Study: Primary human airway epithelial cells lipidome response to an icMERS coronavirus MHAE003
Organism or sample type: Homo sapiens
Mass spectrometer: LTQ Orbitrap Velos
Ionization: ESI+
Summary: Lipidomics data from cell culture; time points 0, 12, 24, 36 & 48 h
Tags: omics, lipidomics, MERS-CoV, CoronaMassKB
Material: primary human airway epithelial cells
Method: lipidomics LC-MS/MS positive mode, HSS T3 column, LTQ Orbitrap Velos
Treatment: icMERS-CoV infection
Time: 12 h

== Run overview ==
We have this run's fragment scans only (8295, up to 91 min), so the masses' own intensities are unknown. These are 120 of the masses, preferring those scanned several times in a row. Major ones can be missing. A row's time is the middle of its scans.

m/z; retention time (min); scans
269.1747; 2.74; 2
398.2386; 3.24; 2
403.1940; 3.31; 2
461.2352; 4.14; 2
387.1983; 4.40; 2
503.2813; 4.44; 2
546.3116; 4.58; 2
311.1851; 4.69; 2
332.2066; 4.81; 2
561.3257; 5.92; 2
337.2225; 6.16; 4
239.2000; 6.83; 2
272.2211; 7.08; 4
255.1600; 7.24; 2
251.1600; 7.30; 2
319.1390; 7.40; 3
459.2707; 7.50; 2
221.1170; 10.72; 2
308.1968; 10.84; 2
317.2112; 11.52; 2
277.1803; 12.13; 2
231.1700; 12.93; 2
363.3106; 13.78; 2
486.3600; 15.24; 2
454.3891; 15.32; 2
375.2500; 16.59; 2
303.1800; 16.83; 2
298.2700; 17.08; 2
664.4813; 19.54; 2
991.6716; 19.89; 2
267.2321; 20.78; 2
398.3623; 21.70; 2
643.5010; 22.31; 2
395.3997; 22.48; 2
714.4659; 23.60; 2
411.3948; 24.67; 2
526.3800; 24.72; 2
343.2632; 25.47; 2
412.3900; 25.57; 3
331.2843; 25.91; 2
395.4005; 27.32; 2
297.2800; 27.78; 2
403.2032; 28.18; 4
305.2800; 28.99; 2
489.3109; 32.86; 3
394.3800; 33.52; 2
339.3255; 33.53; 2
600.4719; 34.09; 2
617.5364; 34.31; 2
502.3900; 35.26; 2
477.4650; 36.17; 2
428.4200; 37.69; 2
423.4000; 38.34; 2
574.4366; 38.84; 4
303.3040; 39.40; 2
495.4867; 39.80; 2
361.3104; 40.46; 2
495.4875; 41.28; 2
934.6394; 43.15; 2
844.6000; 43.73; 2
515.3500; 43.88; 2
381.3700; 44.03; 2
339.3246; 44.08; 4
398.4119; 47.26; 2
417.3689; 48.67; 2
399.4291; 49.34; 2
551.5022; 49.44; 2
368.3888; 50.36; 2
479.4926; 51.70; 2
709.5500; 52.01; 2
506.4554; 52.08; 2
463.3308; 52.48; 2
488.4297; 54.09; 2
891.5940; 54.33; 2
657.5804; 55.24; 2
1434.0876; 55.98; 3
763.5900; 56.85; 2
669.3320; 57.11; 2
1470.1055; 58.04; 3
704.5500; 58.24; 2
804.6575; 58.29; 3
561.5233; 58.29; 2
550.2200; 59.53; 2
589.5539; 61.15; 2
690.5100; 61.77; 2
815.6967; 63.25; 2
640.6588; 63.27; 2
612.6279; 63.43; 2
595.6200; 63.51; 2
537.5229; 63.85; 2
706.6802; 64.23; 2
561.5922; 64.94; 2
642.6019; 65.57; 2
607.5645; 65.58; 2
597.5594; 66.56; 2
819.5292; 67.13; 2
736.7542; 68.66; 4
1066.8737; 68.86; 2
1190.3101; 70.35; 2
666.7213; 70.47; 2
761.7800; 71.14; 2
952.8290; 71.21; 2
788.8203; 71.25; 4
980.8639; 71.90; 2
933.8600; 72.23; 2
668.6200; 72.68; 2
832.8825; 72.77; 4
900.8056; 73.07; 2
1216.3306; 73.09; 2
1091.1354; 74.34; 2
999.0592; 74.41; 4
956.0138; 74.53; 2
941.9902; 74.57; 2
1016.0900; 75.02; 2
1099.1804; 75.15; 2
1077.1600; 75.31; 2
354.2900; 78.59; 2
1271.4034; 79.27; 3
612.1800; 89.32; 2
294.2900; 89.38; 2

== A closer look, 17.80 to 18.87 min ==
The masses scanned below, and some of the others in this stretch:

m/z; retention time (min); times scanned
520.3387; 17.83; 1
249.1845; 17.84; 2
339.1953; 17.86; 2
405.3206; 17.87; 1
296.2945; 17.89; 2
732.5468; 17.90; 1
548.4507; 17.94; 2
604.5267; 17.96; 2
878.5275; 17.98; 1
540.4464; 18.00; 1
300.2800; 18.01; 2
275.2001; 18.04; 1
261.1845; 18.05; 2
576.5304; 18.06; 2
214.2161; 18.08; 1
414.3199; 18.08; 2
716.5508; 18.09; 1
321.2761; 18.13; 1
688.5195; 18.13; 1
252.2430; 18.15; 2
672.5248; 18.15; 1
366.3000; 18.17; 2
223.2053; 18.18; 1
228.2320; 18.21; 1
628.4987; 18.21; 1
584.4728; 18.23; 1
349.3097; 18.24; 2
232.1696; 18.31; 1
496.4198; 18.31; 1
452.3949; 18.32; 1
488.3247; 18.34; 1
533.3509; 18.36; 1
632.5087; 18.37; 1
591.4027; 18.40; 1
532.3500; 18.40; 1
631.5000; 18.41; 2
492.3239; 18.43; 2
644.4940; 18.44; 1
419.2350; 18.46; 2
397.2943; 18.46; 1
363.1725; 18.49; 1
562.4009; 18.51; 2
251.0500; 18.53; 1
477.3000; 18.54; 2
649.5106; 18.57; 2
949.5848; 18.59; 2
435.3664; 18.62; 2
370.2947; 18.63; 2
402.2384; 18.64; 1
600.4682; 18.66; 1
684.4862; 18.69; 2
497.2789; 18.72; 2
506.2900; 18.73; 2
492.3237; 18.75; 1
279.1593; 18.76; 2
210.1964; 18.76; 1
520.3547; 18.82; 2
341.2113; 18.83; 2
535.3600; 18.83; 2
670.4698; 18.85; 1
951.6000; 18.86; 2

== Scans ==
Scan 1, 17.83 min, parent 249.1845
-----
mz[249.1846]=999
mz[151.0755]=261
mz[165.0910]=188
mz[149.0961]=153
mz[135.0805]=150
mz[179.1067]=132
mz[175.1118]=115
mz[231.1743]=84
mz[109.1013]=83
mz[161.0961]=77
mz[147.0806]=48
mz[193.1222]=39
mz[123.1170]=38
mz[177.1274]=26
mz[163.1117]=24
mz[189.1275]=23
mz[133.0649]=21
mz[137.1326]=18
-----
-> C16H25O2+; most likely C16H24O2 as [M+H]+. No structure assigned.
Annotated peaks: m/z 249.1846 C16H25O2+ (precursor); m/z 231.1743 C16H23O+ loss of H2O; m/z 193.1222 C12H17O2+ loss of C4H8; m/z 189.1275 C13H17O+ loss of C3H8O; m/z 179.1067 C11H15O2+ loss of C5H10; m/z 177.1274 C12H17O+ loss of C4H8O; m/z 175.1118 C12H15O+ loss of C4H10O; m/z 165.0910 C10H13O2+ loss of C6H12; m/z 163.1117 C11H15O+ loss of C5H10O; m/z 161.0961 C11H13O+ loss of C5H12O; m/z 151.0755 C9H11O2+ loss of C7H14; m/z 149.0961 C10H13O+; m/z 147.0806 C10H11O+; m/z 137.1326 C10H17+; m/z 135.0805 C9H11O+; m/z 133.0649 C9H9O+; m/z 123.1170 C9H15+; m/z 109.1013 C8H13+

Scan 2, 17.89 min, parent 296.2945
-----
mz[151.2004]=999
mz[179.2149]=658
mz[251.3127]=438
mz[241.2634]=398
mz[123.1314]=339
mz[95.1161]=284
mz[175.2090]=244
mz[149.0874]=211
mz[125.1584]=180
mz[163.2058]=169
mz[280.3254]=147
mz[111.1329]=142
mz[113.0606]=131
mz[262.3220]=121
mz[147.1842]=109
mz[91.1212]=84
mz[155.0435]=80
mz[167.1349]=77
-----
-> Best ion formula, uncertain: C19H38NO+. A better scan would help confirm this. Much of the strong signal is not assigned to this ion.

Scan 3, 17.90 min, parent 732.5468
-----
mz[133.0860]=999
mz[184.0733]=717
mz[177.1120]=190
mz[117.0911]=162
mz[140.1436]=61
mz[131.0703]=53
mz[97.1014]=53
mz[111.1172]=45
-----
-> Small ions: 140.1436 C9H18N+, 97.1014 C7H13+. Formula candidates: C40H80NO6P2+, score 0.14.

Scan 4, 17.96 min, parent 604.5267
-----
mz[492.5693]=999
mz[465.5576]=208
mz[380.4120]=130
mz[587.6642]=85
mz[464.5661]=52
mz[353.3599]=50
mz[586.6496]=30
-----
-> Reads as inorganic or metal-containing ion. A better scan would help confirm this.

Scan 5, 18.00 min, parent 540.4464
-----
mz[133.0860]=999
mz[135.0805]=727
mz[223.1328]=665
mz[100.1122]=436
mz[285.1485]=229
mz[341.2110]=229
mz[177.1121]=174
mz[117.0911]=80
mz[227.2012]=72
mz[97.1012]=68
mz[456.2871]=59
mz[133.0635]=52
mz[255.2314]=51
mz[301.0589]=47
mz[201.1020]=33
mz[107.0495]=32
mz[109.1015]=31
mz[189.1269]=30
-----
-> Best ion formula, uncertain: C28H62NO8+.
Annotated peaks: m/z 255.2314 C16H31O2+; m/z 227.2012 C14H27O2+; m/z 223.1328 C13H19O3+; m/z 135.0805 C9H11O+; m/z 117.0911 C6H13O2+; m/z 97.1012 C7H13+

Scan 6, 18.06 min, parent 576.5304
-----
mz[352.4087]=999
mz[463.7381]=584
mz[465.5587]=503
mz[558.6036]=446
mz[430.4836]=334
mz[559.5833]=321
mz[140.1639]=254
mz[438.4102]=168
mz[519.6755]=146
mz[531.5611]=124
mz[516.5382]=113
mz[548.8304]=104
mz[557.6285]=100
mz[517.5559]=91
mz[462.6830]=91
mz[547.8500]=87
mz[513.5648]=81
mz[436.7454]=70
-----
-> Reads as inorganic or metal-containing ion.

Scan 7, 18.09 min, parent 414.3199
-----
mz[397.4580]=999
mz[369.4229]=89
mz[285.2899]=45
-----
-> Best ion formula, uncertain: C23H44NO5+. A better scan would help confirm this. Much of the strong signal is not assigned to this ion.

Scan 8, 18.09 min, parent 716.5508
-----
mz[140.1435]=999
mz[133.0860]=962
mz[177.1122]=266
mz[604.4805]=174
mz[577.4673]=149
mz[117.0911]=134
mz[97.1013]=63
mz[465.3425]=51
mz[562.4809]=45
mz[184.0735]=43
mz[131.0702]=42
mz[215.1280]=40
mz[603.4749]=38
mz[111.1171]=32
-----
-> Best ion formula, uncertain: C36H78NO12+.
Annotated peaks: m/z 604.4805 C33H66NO8+; m/z 215.1280 C11H19O4+; m/z 177.1122 C8H17O4+; m/z 133.0860 C6H13O3+; m/z 131.0702 C6H11O3+; m/z 117.0911 C6H13O2+; m/z 97.1013 C7H13+

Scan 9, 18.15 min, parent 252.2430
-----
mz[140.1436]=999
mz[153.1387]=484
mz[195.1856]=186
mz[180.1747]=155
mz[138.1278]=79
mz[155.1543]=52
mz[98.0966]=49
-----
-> C15H30N3+; most likely C15H29N3 as [M+H]+. No structure assigned.
Annotated peaks: m/z 195.1856 C12H23N2+ loss of C3H7N; m/z 180.1747 C12H22N+ loss of C3H8N2; m/z 155.1543 C9H19N2+ loss of C6H11N; m/z 153.1387 C9H17N2+ loss of C6H13N; m/z 140.1436 C9H18N+; m/z 138.1278 C9H16N+; m/z 98.0966 C6H12N+

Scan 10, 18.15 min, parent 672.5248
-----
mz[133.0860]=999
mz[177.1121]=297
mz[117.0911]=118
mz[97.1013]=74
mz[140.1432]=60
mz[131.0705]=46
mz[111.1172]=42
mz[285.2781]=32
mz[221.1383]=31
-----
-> [M+NH4]+ of C34H70O11; a weak lead is CCCCCCCCCCCCCCOCCOCCOCCOCCOCCOCCOCCOCCOCCOCCO or something close to it. Likely class: Organooxygen compounds.
Annotated peaks: m/z 177.1121 C8H17O4+; m/z 133.0860 C6H13O3+; m/z 131.0705 C6H11O3+; m/z 117.0911 C6H13O2+; m/z 111.1172 C8H15+; m/z 97.1013 C7H13+
Ranked candidates for C34H70O11 [M+NH4]+: CCCCCCCCCCCCCCOCCOCCOCCOCCOCCOCCOCCOCCOCCOCCO: 0.30; none of these: 0.70

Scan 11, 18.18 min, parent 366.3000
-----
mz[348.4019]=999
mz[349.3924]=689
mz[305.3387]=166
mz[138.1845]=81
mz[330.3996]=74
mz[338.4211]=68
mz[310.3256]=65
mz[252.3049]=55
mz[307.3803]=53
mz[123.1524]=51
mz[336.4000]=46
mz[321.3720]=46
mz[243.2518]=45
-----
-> Ion formula C22H40NO3+; adduct and structure open. A better scan would help confirm this. Much of the strong signal is not assigned to this ion.

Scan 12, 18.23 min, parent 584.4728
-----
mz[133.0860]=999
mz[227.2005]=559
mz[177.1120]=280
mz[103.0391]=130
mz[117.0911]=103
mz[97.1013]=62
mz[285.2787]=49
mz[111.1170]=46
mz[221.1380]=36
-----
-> [M+NH4]+ of C30H62O9; a weak lead is CCCCCCCCCCCCCCOCCOCCOCCOCCOCCOCCOCCOCCO or something close to it. Likely class: Organooxygen compounds.
Annotated peaks: m/z 285.2787 C18H37O2+; m/z 227.2005 C14H27O2+; m/z 177.1120 C8H17O4+; m/z 133.0860 C6H13O3+; m/z 117.0911 C6H13O2+; m/z 111.1170 C8H15+; m/z 103.0391 C4H7O3+; m/z 97.1013 C7H13+
Ranked candidates for C30H62O9 [M+NH4]+: CCCCCCCCCCCCCCOCCOCCOCCOCCOCCOCCOCCOCCO: 0.34; none of these: 0.66

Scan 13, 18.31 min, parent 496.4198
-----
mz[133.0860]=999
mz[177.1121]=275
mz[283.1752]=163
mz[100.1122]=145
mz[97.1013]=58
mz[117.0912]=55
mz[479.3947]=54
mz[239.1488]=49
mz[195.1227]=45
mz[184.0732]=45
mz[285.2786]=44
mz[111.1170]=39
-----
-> [M+NH4]+ of C26H54O7; a weak lead is 3,6,9,12,15,18-Hexaoxadotriacontan-1-ol, CCCCCCCCCCCCCCOCCOCCOCCOCCOCCOCCO or something close to it. Likely class: Organooxygen compounds.
Annotated peaks: m/z 479.3947 C26H55O7+ loss of NH3; m/z 283.1752 C12H27O7+; m/z 239.1488 C10H23O6+; m/z 195.1227 C8H19O5+; m/z 117.0912 C6H13O2+; m/z 97.1013 C7H13+
Ranked candidates for C26H54O7 [M+NH4]+: 3,6,9,12,15,18-Hexaoxadotriacontan-1-ol, CCCCCCCCCCCCCCOCCOCCOCCOCCOCCOCCO: 0.25; CCCCCCCCCCCCC(C)OCCOCCOCCOCCOCCOCCO (in silico): 0.07; none of these: 0.68

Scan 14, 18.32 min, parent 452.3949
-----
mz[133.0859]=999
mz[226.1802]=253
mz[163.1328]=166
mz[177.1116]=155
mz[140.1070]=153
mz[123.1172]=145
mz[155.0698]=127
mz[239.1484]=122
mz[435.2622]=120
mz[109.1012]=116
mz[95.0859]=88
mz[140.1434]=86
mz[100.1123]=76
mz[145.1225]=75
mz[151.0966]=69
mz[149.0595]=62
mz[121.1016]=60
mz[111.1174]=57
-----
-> Ion formula C24H54NO6+; adduct and structure open. Likely class: Organooxygen compounds. A better scan would help confirm this.
Annotated peaks: m/z 239.1484 C10H23O6+; m/z 226.1802 C13H24NO2+; m/z 163.1328 C8H19O3+; m/z 155.0698 C8H11O3+; m/z 151.0966 C6H15O4+; m/z 145.1225 C8H17O2+; m/z 123.1172 C9H15+; m/z 121.1016 C9H13+; m/z 111.1174 C8H15+; m/z 109.1012 C8H13+; m/z 95.0859 C7H11+

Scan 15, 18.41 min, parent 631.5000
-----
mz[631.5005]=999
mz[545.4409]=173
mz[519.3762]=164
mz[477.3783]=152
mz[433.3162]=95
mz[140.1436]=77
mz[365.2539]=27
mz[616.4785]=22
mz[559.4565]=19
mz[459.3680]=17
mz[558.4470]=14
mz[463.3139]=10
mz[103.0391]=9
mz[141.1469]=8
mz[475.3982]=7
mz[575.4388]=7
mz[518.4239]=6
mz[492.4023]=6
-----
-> Small ions: 140.1436 C9H18N+, 103.0391 C4H7O3+.

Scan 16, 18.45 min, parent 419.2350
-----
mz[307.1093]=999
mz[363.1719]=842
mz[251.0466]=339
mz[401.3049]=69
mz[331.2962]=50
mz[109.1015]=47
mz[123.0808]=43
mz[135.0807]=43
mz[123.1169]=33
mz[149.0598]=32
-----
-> C24H36O4P+; most likely C24H35O4P as [M+H]+. No structure assigned. Likely class: Organic phosphoric acids and derivatives.
Annotated peaks: m/z 363.1719 C20H28O4P+ loss of C4H8; m/z 307.1093 C16H20O4P+; m/z 251.0466 C12H12O4P+; m/z 135.0807 C9H11O+; m/z 123.0808 C8H11O+; m/z 109.1015 C8H13+
Ranked candidates for C24H35O4P [M+H]+: CC(C)(C)c1ccc(OP(=O)(O)Oc2ccccc2C(C)(C)C)c(C(C)(C)C)c1: 0.11; CC(C)(C)c1ccc(OP(=O)(O)Oc2ccc(C(C)(C)C)cc2C(C)(C)C)cc1 (in silico): 0.05; none of these: 0.84

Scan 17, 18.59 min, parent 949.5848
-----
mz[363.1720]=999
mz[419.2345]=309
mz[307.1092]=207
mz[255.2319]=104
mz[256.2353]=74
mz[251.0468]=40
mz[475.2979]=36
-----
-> Best ion formula, uncertain: C56H87O8P2+.
Annotated peaks: m/z 255.2319 C16H31O2+

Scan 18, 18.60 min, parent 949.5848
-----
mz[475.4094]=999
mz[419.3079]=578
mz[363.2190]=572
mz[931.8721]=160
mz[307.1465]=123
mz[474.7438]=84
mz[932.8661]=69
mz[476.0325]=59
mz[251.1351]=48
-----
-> Best ion formula, uncertain: C56H87O8P2+. A better scan would help confirm this.
Annotated peaks: m/z 363.2190 C21H31O5+
Ranked candidates for C28H43O4P [2M+H]+: bis(2,4-ditert-butylphenyl) hydrogen phosphate, CC(C)(C)c1ccc(OP(=O)(O)Oc2ccc(C(C)(C)C)cc2C(C)(C)C)c(C(C)(C)C)c1: 0.29; bis(2,6-ditert-butylphenyl) hydrogen phosphate, CC(C)(C)c1cccc(C(C)(C)C)c1OP(=O)(O)Oc1c(C(C)(C)C)cccc1C(C)(C)C: 0.03; none of these: 0.68

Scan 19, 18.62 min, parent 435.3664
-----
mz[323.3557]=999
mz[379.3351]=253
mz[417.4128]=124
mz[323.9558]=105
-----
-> Formula candidates: C25H47N4O2+, score 0.08.

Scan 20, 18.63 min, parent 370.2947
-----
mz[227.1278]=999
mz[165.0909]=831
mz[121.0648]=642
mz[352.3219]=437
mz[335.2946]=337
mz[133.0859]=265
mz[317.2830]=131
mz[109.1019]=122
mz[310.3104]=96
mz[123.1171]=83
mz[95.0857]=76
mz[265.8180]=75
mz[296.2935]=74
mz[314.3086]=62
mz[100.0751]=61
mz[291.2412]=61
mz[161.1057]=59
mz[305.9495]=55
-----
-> Formula candidates: C21H40NO4+, score 0.59. Under C21H40NO4+: fragments: 296.2935 C19H38NO+, 227.1278 C12H19O4+, 165.0909 C10H13O2+, 123.1171 C9H15+, 121.0648 C8H9O+, 109.1019 C8H13+, 95.0857 C7H11+.

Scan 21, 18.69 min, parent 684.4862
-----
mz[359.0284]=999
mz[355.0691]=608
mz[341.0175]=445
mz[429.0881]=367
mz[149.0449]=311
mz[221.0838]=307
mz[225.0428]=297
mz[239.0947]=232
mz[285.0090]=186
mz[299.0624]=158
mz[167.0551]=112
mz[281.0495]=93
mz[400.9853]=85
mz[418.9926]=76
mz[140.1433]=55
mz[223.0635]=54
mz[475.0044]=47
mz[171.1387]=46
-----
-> Reads as siloxane background ion.

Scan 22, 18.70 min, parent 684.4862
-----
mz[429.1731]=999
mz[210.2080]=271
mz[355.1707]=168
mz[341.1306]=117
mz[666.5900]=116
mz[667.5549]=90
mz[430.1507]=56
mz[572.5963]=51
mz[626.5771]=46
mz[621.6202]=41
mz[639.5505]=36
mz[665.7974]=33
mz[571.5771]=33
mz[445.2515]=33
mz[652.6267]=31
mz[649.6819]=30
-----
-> Reads as siloxane background ion. A better scan would help confirm this.

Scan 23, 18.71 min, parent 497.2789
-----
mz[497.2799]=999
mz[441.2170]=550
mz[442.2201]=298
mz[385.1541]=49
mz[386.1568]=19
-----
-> Best ion formula, uncertain: C28H43NaO4P+. This ion alone may not settle the call.
Annotated peaks: m/z 497.2799 C28H43NaO4P+ (precursor); m/z 441.2170 C24H35NaO4P+ loss of C4H8; m/z 385.1541 C20H27NaO4P+

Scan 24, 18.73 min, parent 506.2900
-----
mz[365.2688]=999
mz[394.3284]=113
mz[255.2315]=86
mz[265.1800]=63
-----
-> Ion formula C24H45NO8P+; adduct and structure open. Likely class: Glycerophospholipids.
Annotated peaks: m/z 365.2688 C22H37O4+; m/z 265.1800 C16H25O3+; m/z 255.2315 C16H31O2+

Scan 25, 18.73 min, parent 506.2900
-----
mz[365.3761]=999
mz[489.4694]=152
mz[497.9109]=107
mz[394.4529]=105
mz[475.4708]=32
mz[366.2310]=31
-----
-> Ion formula C24H45NO8P+; adduct and structure open. A better scan would help confirm this. Much of the strong signal is not assigned to this ion.

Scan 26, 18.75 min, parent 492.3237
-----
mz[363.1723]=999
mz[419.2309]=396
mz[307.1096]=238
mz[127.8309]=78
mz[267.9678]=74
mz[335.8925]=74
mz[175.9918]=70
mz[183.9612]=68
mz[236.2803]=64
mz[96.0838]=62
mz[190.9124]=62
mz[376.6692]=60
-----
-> Best ion formula, uncertain: C28H47NO4P+. This ion alone may not settle the call.
Annotated peaks: m/z 363.1723 C20H28O4P+; m/z 307.1096 C16H20O4P+

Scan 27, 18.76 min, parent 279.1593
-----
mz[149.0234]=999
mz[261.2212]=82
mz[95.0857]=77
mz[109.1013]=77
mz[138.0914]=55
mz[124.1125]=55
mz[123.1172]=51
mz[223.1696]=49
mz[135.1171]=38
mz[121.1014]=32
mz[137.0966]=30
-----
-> C16H23O4+; most likely C16H22O4 as [M+H]+. No structure assigned. Likely class: Benzene and substituted derivatives.
Annotated peaks: m/z 223.1696 C14H23O2+ loss of C2O2; m/z 149.0234 C8H5O3+; m/z 123.1172 C9H15+; m/z 109.1013 C8H13+; m/z 95.0857 C7H11+

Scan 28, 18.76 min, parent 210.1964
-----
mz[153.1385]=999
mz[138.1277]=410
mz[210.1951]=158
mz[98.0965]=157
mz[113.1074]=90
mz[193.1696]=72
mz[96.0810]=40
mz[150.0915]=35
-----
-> C12H24N3+; most likely C12H23N3 as [M+H]+. No structure assigned.
Annotated peaks: m/z 210.1951 C12H24N3+ (precursor); m/z 193.1696 C12H21N2+ loss of NH3; m/z 153.1385 C9H17N2+ loss of C3H7N; m/z 138.1277 C9H16N+ loss of C3H8N2; m/z 113.1074 C6H13N2+ loss of C6H11N; m/z 98.0965 C6H12N+; m/z 96.0810 C6H10N+

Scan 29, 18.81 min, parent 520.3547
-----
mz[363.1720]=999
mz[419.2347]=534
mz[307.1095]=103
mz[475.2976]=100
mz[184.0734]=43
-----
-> Tentatively bis(2,4-ditert-butylphenyl) ethyl phosphate, CCOP(=O)(Oc1ccc(C(C)(C)C)cc1C(C)(C)C)Oc1ccc(C(C)(C)C)cc1C(C)(C)C (C30H47O4P, [M+NH4]+).
Annotated peaks: m/z 475.2976 C28H44O4P+ loss of C2H7N; m/z 419.2347 C24H36O4P+; m/z 363.1720 C20H28O4P+; m/z 307.1095 C16H20O4P+; m/z 184.0734 C5H15NO4P+
Ranked candidates for C30H47O4P [M+NH4]+: bis(2,4-ditert-butylphenyl) ethyl phosphate, CCOP(=O)(Oc1ccc(C(C)(C)C)cc1C(C)(C)C)Oc1ccc(C(C)(C)C)cc1C(C)(C)C: 0.63; none of these: 0.37

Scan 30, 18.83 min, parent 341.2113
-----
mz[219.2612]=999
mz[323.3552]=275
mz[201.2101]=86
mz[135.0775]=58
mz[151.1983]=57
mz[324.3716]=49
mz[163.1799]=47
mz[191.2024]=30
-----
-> Ion formula C22H29O3+; adduct and structure open. A better scan would help confirm this. Much of the strong signal is not assigned to this ion.

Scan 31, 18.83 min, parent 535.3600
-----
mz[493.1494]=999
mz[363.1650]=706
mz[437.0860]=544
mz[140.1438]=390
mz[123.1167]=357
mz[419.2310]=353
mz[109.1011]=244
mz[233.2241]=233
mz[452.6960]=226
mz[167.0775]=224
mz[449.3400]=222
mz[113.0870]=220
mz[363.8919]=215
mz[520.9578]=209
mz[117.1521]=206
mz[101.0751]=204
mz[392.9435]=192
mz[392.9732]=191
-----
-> Small ions: 140.1438 C9H18N+, 123.1167 C9H15+, 109.1011 C8H13+.

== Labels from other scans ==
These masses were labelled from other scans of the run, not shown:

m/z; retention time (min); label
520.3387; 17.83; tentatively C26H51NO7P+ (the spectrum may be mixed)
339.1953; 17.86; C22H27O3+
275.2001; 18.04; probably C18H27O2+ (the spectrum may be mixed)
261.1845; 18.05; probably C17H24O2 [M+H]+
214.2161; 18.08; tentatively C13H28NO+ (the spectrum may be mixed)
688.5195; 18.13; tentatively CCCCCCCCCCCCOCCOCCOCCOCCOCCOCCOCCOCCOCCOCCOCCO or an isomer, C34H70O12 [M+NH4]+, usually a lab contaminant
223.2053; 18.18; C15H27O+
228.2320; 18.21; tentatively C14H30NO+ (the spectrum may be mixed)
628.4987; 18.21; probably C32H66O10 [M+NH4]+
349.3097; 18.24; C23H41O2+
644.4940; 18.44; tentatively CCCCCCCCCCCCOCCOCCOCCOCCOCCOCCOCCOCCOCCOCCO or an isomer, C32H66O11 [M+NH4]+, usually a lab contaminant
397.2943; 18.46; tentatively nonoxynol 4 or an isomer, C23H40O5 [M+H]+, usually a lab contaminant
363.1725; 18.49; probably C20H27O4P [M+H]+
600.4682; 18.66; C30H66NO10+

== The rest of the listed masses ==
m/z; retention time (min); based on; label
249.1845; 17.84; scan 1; probably C16H24O2 [M+H]+
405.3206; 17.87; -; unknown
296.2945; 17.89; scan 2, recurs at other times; tentatively C19H38NO+ (the spectrum may be mixed) (perhaps background, or a peak's tail)
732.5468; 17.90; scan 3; unknown
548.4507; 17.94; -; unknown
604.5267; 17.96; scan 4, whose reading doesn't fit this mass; unknown
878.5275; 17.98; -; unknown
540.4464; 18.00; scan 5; tentatively C28H62NO8+
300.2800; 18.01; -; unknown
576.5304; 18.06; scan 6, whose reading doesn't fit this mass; unknown
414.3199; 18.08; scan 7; tentatively C23H44NO5+ (the spectrum may be mixed)
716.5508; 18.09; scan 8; tentatively C36H78NO12+
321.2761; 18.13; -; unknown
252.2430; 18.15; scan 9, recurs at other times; probably C15H29N3 [M+H]+ (perhaps background, or a peak's tail)
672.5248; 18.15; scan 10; tentatively CCCCCCCCCCCCCCOCCOCCOCCOCCOCCOCCOCCOCCOCCOCCO or an isomer, C34H70O11 [M+NH4]+, usually a lab contaminant
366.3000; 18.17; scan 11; probably C22H40NO3+ (the spectrum may be mixed)
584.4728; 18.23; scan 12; tentatively CCCCCCCCCCCCCCOCCOCCOCCOCCOCCOCCOCCOCCO or an isomer, C30H62O9 [M+NH4]+, usually a lab contaminant
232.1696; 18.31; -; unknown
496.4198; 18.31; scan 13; tentatively 3,6,9,12,15,18-Hexaoxadotriacontan-1-ol or an isomer, C26H54O7 [M+NH4]+, usually a lab contaminant
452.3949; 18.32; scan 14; probably C24H54NO6+
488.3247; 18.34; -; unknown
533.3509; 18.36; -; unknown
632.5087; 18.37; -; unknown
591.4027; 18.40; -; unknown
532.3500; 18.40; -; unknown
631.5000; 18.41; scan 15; unknown
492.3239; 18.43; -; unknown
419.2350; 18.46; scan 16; probably C24H35O4P [M+H]+
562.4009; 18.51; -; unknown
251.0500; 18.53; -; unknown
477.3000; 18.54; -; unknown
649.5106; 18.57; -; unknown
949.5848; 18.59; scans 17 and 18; tentatively C56H87O8P2+
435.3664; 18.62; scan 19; unknown
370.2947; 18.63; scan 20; unknown
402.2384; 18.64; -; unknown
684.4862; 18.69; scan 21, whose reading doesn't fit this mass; unknown
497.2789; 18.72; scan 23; tentatively C28H43NaO4P+
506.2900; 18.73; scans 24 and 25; C24H45NO8P+
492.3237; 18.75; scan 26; tentatively C28H47NO4P+
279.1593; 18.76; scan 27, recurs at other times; probably C16H22O4 [M+H]+ (perhaps background, or a peak's tail)
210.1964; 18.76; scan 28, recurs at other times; probably C12H23N3 [M+H]+ (perhaps background, or a peak's tail)
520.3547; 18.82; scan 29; tentatively bis(2,4-ditert-butylphenyl) ethyl phosphate, C30H47O4P [M+NH4]+, usually a lab contaminant
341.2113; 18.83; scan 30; probably C22H29O3+ (the spectrum may be mixed)
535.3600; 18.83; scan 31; unknown
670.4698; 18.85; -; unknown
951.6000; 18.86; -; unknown